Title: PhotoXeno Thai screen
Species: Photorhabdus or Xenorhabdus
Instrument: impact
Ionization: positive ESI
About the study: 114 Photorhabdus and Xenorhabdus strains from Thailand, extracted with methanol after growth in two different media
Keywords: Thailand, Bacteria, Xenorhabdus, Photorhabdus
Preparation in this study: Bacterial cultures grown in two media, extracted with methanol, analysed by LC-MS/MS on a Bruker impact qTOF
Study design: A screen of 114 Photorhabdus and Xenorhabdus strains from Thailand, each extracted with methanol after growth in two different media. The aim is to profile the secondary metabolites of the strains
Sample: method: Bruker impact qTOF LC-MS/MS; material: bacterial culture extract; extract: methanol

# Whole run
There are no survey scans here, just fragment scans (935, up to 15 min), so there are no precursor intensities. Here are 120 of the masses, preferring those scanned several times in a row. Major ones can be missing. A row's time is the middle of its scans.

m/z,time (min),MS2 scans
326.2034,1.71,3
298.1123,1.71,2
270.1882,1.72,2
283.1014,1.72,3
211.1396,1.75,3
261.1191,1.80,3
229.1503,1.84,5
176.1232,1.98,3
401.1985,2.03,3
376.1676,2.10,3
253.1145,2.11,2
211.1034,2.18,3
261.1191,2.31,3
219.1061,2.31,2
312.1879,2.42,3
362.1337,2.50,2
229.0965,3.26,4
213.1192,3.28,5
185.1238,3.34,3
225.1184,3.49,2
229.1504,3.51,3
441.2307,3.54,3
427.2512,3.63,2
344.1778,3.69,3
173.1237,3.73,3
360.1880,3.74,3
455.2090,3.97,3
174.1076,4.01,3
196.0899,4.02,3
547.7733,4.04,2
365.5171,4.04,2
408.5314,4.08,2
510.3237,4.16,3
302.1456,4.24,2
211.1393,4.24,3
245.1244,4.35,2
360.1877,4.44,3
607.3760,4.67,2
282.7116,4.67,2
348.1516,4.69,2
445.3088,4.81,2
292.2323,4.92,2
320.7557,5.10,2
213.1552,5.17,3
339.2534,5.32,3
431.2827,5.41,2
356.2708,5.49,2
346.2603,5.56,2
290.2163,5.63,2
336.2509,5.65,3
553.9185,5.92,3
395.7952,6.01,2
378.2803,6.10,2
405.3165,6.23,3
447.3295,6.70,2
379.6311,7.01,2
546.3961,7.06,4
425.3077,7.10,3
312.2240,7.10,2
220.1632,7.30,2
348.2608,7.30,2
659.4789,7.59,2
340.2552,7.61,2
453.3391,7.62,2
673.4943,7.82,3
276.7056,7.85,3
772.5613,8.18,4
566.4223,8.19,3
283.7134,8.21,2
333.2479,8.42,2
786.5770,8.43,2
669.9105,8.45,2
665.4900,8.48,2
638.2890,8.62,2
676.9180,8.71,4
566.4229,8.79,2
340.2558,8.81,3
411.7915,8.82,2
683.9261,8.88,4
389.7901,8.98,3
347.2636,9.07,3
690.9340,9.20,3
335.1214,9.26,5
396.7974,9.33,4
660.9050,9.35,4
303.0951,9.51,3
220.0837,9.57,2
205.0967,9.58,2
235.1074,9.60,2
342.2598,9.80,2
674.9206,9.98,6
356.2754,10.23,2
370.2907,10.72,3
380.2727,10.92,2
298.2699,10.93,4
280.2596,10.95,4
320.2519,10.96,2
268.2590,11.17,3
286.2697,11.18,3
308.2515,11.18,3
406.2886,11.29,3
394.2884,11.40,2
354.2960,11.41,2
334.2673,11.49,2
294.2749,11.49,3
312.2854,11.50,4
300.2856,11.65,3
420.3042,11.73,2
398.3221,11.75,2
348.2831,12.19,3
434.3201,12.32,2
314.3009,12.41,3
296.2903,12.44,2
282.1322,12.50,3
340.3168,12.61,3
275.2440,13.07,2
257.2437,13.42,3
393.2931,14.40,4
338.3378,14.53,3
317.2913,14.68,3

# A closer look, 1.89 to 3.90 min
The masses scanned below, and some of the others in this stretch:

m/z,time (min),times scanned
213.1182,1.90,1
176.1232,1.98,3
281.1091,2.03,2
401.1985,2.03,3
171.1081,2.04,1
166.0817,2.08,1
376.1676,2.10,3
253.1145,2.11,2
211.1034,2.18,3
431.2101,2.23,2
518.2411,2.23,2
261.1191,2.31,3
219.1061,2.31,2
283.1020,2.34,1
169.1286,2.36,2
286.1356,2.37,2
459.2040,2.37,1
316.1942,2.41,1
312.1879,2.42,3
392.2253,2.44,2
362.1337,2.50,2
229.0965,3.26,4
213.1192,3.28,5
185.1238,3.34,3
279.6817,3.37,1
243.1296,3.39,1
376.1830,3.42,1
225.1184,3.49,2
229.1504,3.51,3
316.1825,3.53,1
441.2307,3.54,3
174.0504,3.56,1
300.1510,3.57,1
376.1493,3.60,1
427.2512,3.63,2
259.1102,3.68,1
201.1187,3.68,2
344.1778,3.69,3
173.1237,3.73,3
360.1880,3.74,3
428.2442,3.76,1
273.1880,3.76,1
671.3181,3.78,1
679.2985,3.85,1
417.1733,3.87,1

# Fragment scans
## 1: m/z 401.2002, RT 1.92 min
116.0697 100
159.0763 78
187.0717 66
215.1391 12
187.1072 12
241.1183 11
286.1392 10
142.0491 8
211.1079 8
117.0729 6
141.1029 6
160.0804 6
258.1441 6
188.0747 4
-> Likely formula C17H28N4O7 ([M+H]+, ion C17H29N4O7+).
Peak formulas, by exact mass:
- 116.0697 C5H10NO2+
- 141.1029 C7H13N2O+
- 142.0491 C6H8NO3+
- 159.0763 C6H11N2O3+
- 187.0717 C7H11N2O4+
- 187.1072 C8H15N2O3+
- 211.1079 C10H15N2O3+ (loss of C7H14N2O4)
- 215.1391 C10H19N2O3+ (loss of C7H10N2O4)
- 258.1441 C11H20N3O4+ (loss of C6H9NO3)
- 286.1392 C12H20N3O5+ (loss of C5H9NO2)

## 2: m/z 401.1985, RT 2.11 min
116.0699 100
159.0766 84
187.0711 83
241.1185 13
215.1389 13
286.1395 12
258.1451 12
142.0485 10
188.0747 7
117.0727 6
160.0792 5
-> Likely formula C17H28N4O7 ([M+H]+, ion C17H29N4O7+).
Peak formulas, by exact mass:
- 116.0699 C5H10NO2+
- 142.0485 C6H8NO3+
- 159.0766 C6H11N2O3+
- 187.0711 C7H11N2O4+
- 215.1389 C10H19N2O3+ (loss of C7H10N2O4)
- 286.1395 C12H20N3O5+ (loss of C5H9NO2)

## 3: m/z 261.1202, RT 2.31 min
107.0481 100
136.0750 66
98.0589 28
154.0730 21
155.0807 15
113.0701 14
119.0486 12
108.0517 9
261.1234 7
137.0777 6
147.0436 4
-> Ion formula C14H17N2O3+; adduct and structure open. Likely class: Carboxylic acids and derivatives.
Peak formulas, by exact mass:
- 98.0589 C5H8NO+ (loss of C9H9NO2)
- 107.0481 C7H7O+ (loss of C7H10N2O2)
- 113.0701 C5H9N2O+ (loss of C9H8O2)
- 119.0486 C8H7O+ (loss of C6H10N2O2)
- 136.0750 C8H10NO+ (loss of C6H7NO2)
- 147.0436 C9H7O2+ (loss of C5H10N2O)
- 155.0807 C7H11N2O2+ (loss of C7H6O)
- 261.1234 C14H17N2O3+ precursor

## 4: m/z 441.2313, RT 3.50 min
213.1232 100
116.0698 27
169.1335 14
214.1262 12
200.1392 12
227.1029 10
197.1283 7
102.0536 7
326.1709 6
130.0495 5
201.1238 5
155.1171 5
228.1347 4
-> Likely formula C20H32N4O7 ([M+H]+, ion C20H33N4O7+).
Peak formulas, by exact mass:
- 102.0536 C4H8NO2+
- 116.0698 C5H10NO2+
- 130.0495 C5H8NO3+
- 155.1171 C8H15N2O+
- 169.1335 C9H17N2O+
- 197.1283 C10H17N2O2+
- 200.1392 C9H18N3O2+
- 213.1232 C10H17N2O3+
- 326.1709 C15H24N3O5+ (loss of C5H9NO2)

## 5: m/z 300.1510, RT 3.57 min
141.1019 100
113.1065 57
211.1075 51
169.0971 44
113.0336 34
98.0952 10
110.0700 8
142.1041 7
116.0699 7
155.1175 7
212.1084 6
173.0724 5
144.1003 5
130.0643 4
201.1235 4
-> Fragments with one fitting formula: 116.0699 C5H10NO2+, 113.1065 C6H13N2+, 98.0952 C6H12N+. No confident formula. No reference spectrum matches.

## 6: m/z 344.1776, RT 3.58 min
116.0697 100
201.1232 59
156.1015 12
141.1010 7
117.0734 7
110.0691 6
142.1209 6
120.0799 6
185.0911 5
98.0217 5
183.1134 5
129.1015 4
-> Likely formula C15H25N3O6 ([M+H]+, ion C15H26N3O6+).
Structure candidates for C15H25N3O6 [M+H]+, most likely first:
- Asp-Ile-Pro, CCC(C)C(NC(=O)C(N)CC(=O)O)C(=O)N1CCCC1C(=O)O (0.28)
- Asp-Leu-Pro, CC(C)CC(NC(=O)C(N)CC(=O)O)C(=O)N1CCCC1C(=O)O (0.05)
- something else (0.67)
Peak formulas, by exact mass:
- 98.0217 C4H4NO2+
- 110.0691 C5H8N3+
- 116.0697 C5H10NO2+
- 120.0799 C8H10N+
- 141.1010 C7H13N2O+
- 142.1209 C8H16NO+
- 156.1015 C8H14NO2+ (loss of C7H12N2O4)
- 183.1134 C9H15N2O2+ (loss of C6H11NO4)
- 185.0911 C8H13N2O3+ (loss of C7H13NO3)
- 201.1232 C9H17N2O3+ (loss of C6H9NO3)

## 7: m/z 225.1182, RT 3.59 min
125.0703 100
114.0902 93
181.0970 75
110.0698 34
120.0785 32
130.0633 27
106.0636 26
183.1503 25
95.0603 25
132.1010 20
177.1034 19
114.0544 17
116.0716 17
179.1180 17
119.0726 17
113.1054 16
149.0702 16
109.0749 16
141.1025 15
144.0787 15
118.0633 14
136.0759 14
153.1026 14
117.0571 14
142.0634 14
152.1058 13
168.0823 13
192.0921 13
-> Fragments with one fitting formula: 113.1054 C6H13N2+. No confident formula. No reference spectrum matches.

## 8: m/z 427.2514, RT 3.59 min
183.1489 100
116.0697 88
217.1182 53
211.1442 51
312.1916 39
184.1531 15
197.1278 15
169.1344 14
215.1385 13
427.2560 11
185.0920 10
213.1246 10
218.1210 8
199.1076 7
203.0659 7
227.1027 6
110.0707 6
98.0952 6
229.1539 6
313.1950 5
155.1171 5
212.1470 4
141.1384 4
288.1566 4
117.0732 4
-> Likely formula C20H34N4O6 ([M+H]+, ion C20H35N4O6+).
Peak formulas, by exact mass:
- 98.0952 C6H12N+
- 110.0707 C5H8N3+
- 116.0697 C5H10NO2+
- 141.1384 C8H17N2+
- 155.1171 C8H15N2O+
- 169.1344 C9H17N2O+
- 183.1489 C10H19N2O+
- 185.0920 C8H13N2O3+
- 197.1278 C10H17N2O2+
- 199.1076 C9H15N2O3+
- 203.0659 C7H11N2O5+
- 211.1442 C11H19N2O2+
- 215.1385 C10H19N2O3+
- 217.1182 C9H17N2O4+
- 229.1539 C11H21N2O3+ (loss of C9H14N2O3)
- 312.1916 C15H26N3O4+ (loss of C5H9NO2)
- 427.2560 C20H35N4O6+ precursor

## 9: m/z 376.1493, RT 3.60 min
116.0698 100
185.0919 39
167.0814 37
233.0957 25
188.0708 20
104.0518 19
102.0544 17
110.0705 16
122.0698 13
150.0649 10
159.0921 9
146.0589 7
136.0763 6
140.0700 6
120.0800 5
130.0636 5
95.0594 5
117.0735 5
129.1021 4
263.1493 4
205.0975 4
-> Likely formula C15H25N3O6S ([M+H]+, ion C15H26N3O6S+).
Structure candidates for C15H25N3O6S [M+H]+, most likely first:
- Glu-Met-Pro, CSCCC(NC(=O)C(N)CCC(=O)O)C(=O)N1CCCC1C(=O)O (0.43)
- something else (0.57)
Peak formulas, by exact mass:
- 95.0594 C5H7N2+
- 102.0544 C4H8NO2+
- 104.0518 C4H10NS+
- 110.0705 C5H8N3+
- 116.0698 C5H10NO2+
- 120.0800 C8H10N+
- 122.0698 C6H8N3+
- 130.0636 C9H8N+
- 136.0763 C8H10NO+
- 140.0700 C7H10NO2+
- 146.0589 C9H8NO+
- 150.0649 C7H8N3O+
- 159.0921 C10H11N2+
- 167.0814 C8H11N2O2+
- 185.0919 C8H13N2O3+ (loss of C7H13NO3S)
- 263.1493 C12H23O6+ (loss of C3H3N3S)

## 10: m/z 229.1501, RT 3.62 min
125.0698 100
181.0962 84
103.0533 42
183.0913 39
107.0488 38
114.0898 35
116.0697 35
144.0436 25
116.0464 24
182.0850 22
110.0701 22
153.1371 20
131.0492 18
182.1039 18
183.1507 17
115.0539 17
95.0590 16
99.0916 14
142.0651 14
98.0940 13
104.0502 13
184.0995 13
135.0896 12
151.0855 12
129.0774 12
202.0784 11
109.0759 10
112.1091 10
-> Fragments with one fitting formula: 109.0759 C6H9N2+, 99.0916 C5H11N2+, 98.0940 C6H12N+. No confident formula. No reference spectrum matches.

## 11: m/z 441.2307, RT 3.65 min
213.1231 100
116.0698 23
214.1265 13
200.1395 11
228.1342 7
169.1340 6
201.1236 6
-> Likely formula C20H32N4O7 ([M+H]+, ion C20H33N4O7+).
Peak formulas, by exact mass:
- 116.0698 C5H10NO2+
- 169.1340 C9H17N2O+
- 201.1236 C9H17N2O3+
- 213.1231 C10H17N2O3+
- 228.1342 C10H18N3O3+

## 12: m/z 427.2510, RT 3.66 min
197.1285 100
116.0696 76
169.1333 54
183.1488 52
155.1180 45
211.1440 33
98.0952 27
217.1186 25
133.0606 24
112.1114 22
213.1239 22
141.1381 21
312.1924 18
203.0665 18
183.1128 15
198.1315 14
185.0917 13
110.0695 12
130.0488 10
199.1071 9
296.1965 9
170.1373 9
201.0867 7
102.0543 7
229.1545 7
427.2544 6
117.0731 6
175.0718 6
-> Likely formula C20H34N4O6 ([M+H]+, ion C20H35N4O6+).
Peak formulas, by exact mass:
- 98.0952 C6H12N+
- 102.0543 C4H8NO2+
- 110.0695 C5H8N3+
- 112.1114 C7H14N+
- 116.0696 C5H10NO2+
- 130.0488 C5H8NO3+
- 133.0606 C4H9N2O3+
- 141.1381 C8H17N2+
- 155.1180 C8H15N2O+
- 169.1333 C9H17N2O+
- 175.0718 C6H11N2O4+
- 183.1128 C9H15N2O2+
- 183.1488 C10H19N2O+
- 185.0917 C8H13N2O3+
- 197.1285 C10H17N2O2+
- 199.1071 C9H15N2O3+
- 201.0867 C8H13N2O4+
- 203.0665 C7H11N2O5+
- 211.1440 C11H19N2O2+
- 229.1545 C11H21N2O3+ (loss of C9H14N2O3)
- 296.1965 C15H26N3O3+ (loss of C5H9NO3)
- 427.2544 C20H35N4O6+ precursor

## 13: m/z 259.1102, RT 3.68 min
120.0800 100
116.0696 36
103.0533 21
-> Ranked ion formulas (unconfirmed): C11H19N2O3S+ 0.71. Top candidate: [M+H]+ of C11H18N2O3S. Under C11H19N2O3S+: assigned product ions: 120.0800 C8H10N+, 116.0696 C5H10NO2+, 103.0533 C8H7+. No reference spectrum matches.

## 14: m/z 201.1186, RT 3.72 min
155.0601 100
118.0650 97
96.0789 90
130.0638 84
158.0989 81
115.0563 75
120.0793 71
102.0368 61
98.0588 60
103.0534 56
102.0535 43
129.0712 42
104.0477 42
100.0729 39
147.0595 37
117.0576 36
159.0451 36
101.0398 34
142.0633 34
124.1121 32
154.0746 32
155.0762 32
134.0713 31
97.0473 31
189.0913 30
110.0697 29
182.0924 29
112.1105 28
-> Neutral losses: C2H6O to 155.0762. Fragments with one fitting formula: 124.1121 C8H14N+. No confident formula. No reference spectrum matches.

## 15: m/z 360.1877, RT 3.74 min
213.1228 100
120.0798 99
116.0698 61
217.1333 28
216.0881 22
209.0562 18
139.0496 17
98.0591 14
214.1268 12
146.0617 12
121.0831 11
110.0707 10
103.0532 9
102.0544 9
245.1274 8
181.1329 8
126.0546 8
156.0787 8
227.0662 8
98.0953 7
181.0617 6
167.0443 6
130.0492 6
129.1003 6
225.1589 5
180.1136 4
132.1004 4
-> Likely Phe-Pro-Pro, NC(Cc1ccccc1)C(=O)N1CCCC1C(=O)N1CCCC1C(=O)O or a close isomer (C19H25N3O4, [M+H]+). Likely class: Polypeptides.
Peak formulas, by exact mass:
- 98.0591 C5H8NO+
- 98.0953 C6H12N+
- 102.0544 C4H8NO2+
- 103.0532 C8H7+
- 110.0707 C5H8N3+
- 116.0698 C5H10NO2+
- 120.0798 C8H10N+
- 126.0546 C6H8NO2+
- 130.0492 C5H8NO3+
- 132.1004 C6H14NO2+
- 139.0496 C6H7N2O2+
- 156.0787 C11H10N+
- 167.0443 C7H7N2O3+ (loss of C12H19NO)
- 181.1329 C10H17N2O+ (loss of C9H9NO3)
- 209.0562 C9H9N2O4+ (loss of C10H17N)
- 213.1228 C10H17N2O3+ (loss of C9H9NO)
- 217.1333 C13H17N2O+ (loss of C6H9NO3)
- 225.1589 C12H21N2O2+ (loss of C7H5NO2)
- 245.1274 C14H17N2O2+ (loss of C5H9NO2)

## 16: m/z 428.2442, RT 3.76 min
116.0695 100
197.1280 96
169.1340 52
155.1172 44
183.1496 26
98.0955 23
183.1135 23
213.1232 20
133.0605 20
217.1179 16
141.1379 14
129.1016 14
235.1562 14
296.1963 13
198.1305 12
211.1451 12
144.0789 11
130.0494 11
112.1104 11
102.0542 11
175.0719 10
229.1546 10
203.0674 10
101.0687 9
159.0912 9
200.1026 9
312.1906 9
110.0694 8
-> Likely formula C19H33N5O6 ([M+H]+, ion C19H34N5O6+). This scan alone may not settle the call.
Peak formulas, by exact mass:
- 98.0955 C6H12N+
- 102.0542 C4H8NO2+
- 110.0694 C5H8N3+
- 112.1104 C7H14N+
- 116.0695 C5H10NO2+
- 130.0494 C5H8NO3+
- 133.0605 C4H9N2O3+
- 141.1379 C8H17N2+
- 144.0789 C10H10N+
- 155.1172 C8H15N2O+
- 159.0912 C10H11N2+
- 169.1340 C9H17N2O+
- 175.0719 C6H11N2O4+
- 183.1135 C9H15N2O2+
- 183.1496 C10H19N2O+
- 197.1280 C10H17N2O2+
- 200.1026 C8H14N3O3+
- 213.1232 C10H17N2O3+
- 217.1179 C9H17N2O4+
- 229.1546 C11H21N2O3+ (loss of C8H13N3O3)
- 235.1562 C12H19N4O+ (loss of C7H15NO5)
- 296.1963 C15H26N3O3+ (loss of C4H8N2O3)
- 312.1906 C15H26N3O4+ (loss of C4H8N2O2)

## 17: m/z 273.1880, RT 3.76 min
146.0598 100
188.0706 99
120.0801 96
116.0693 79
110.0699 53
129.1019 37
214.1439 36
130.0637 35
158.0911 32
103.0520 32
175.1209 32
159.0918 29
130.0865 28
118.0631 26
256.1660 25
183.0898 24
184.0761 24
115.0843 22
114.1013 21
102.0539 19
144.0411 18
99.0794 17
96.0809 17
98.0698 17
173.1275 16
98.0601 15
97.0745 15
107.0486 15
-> Fragments with one fitting formula: 116.0693 C5H10NO2+, 115.0843 C5H11N2O+, 102.0539 C4H8NO2+. No confident formula. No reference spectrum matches.

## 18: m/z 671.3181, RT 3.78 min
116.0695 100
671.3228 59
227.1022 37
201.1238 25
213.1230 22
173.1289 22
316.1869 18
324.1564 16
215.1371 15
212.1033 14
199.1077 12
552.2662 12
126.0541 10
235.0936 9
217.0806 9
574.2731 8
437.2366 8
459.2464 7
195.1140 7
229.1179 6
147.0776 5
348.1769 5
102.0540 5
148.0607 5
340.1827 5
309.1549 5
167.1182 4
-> Likely formula C29H46N6O12 ([M+H]+, ion C29H47N6O12+).
Peak formulas, by exact mass:
- 102.0540 C4H8NO2+
- 116.0695 C5H10NO2+
- 126.0541 C6H8NO2+
- 167.1182 C9H15N2O+
- 173.1289 C8H17N2O2+
- 195.1140 C15H15+
- 199.1077 C9H15N2O3+
- 201.1238 C9H17N2O3+
- 213.1230 C10H17N2O3+
- 215.1371 C10H19N2O3+
- 552.2662 C25H38N5O9+ (loss of C4H9NO3)
- 574.2731 C24H40N5O11+ (loss of C5H7NO)
- 671.3228 C29H47N6O12+ precursor

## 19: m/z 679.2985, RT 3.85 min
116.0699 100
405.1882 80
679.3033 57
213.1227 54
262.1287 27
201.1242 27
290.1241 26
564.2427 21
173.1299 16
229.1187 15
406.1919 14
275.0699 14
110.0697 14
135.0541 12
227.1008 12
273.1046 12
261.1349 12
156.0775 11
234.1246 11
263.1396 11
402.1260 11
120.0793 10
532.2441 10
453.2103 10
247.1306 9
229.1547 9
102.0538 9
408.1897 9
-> Best ion formula, uncertain: C29H43N8O11+.
Peak formulas, by exact mass:
- 102.0538 C4H8NO2+
- 110.0697 C5H8N3+
- 116.0699 C5H10NO2+
- 120.0793 C8H10N+
- 135.0541 C7H7N2O+
- 173.1299 C13H17+
- 213.1227 C10H17N2O3+
- 679.3033 C29H43N8O11+ precursor

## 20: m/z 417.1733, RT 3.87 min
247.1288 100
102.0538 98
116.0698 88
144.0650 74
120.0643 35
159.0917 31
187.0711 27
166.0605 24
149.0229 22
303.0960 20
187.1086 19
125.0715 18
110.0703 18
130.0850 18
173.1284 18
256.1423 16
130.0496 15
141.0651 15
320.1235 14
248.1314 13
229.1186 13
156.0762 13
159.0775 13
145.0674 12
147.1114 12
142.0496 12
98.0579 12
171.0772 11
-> Best ion formula, uncertain: C20H25N4O6+.
Peak formulas, by exact mass:
- 102.0538 C4H8NO2+
- 110.0703 C5H8N3+
- 116.0698 C5H10NO2+
- 120.0643 C4H10NO3+
- 125.0715 C6H9N2O+
- 130.0496 C5H8NO3+
- 130.0850 C6H12NO2+
- 141.0651 C6H9N2O2+
- 142.0496 C6H8NO3+
- 144.0650 C6H10NO3+
- 147.1114 C6H15N2O2+
- 149.0229 C8H5O3+
- 156.0762 C6H10N3O2+
- 159.0917 C10H11N2+
- 166.0605 C7H8N3O2+
- 171.0772 C7H11N2O3+
- 173.1284 C8H17N2O2+
- 187.0711 C7H11N2O4+
- 256.1423 C15H18N3O+ (loss of C5H7NO5)
- 303.0960 C15H15N2O5+ (loss of C5H10N2O)
- 320.1235 C15H18N3O5+ (loss of C5H7NO)

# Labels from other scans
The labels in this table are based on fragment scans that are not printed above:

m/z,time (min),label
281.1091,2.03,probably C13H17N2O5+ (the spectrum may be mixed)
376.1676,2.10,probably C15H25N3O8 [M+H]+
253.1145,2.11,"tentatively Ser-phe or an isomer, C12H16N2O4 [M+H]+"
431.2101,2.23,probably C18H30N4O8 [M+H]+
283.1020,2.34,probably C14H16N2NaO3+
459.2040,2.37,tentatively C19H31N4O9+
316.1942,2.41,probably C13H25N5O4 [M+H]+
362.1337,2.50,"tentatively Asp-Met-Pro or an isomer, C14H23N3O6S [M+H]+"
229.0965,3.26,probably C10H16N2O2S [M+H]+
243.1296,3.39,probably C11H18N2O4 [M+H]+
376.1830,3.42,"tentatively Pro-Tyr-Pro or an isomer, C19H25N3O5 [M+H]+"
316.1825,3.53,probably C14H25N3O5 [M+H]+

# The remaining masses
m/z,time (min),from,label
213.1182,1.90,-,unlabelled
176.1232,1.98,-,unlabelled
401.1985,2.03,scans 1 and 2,probably C17H28N4O7 [M+H]+
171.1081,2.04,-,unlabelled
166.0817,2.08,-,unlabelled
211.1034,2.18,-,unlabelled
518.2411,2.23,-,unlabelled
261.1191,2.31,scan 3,C14H17N2O3+
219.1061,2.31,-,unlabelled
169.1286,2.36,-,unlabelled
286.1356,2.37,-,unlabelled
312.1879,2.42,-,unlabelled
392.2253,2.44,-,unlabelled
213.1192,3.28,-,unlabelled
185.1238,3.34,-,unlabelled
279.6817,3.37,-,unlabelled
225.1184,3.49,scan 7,unlabelled
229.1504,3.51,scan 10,unlabelled
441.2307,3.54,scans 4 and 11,probably C20H32N4O7 [M+H]+
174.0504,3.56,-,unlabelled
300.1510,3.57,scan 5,unlabelled
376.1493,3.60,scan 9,probably C15H25N3O6S [M+H]+
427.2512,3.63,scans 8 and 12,probably C20H34N4O6 [M+H]+
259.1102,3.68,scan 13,unlabelled
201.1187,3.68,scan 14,unlabelled
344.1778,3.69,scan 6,probably C15H25N3O6 [M+H]+
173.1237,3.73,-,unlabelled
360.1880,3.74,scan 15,"likely Phe-Pro-Pro or an isomer, C19H25N3O4 [M+H]+"
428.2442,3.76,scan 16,probably C19H33N5O6 [M+H]+
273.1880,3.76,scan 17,unlabelled
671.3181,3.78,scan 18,probably C29H46N6O12 [M+H]+
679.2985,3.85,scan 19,tentatively C29H43N8O11+
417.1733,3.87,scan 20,tentatively C20H25N4O6+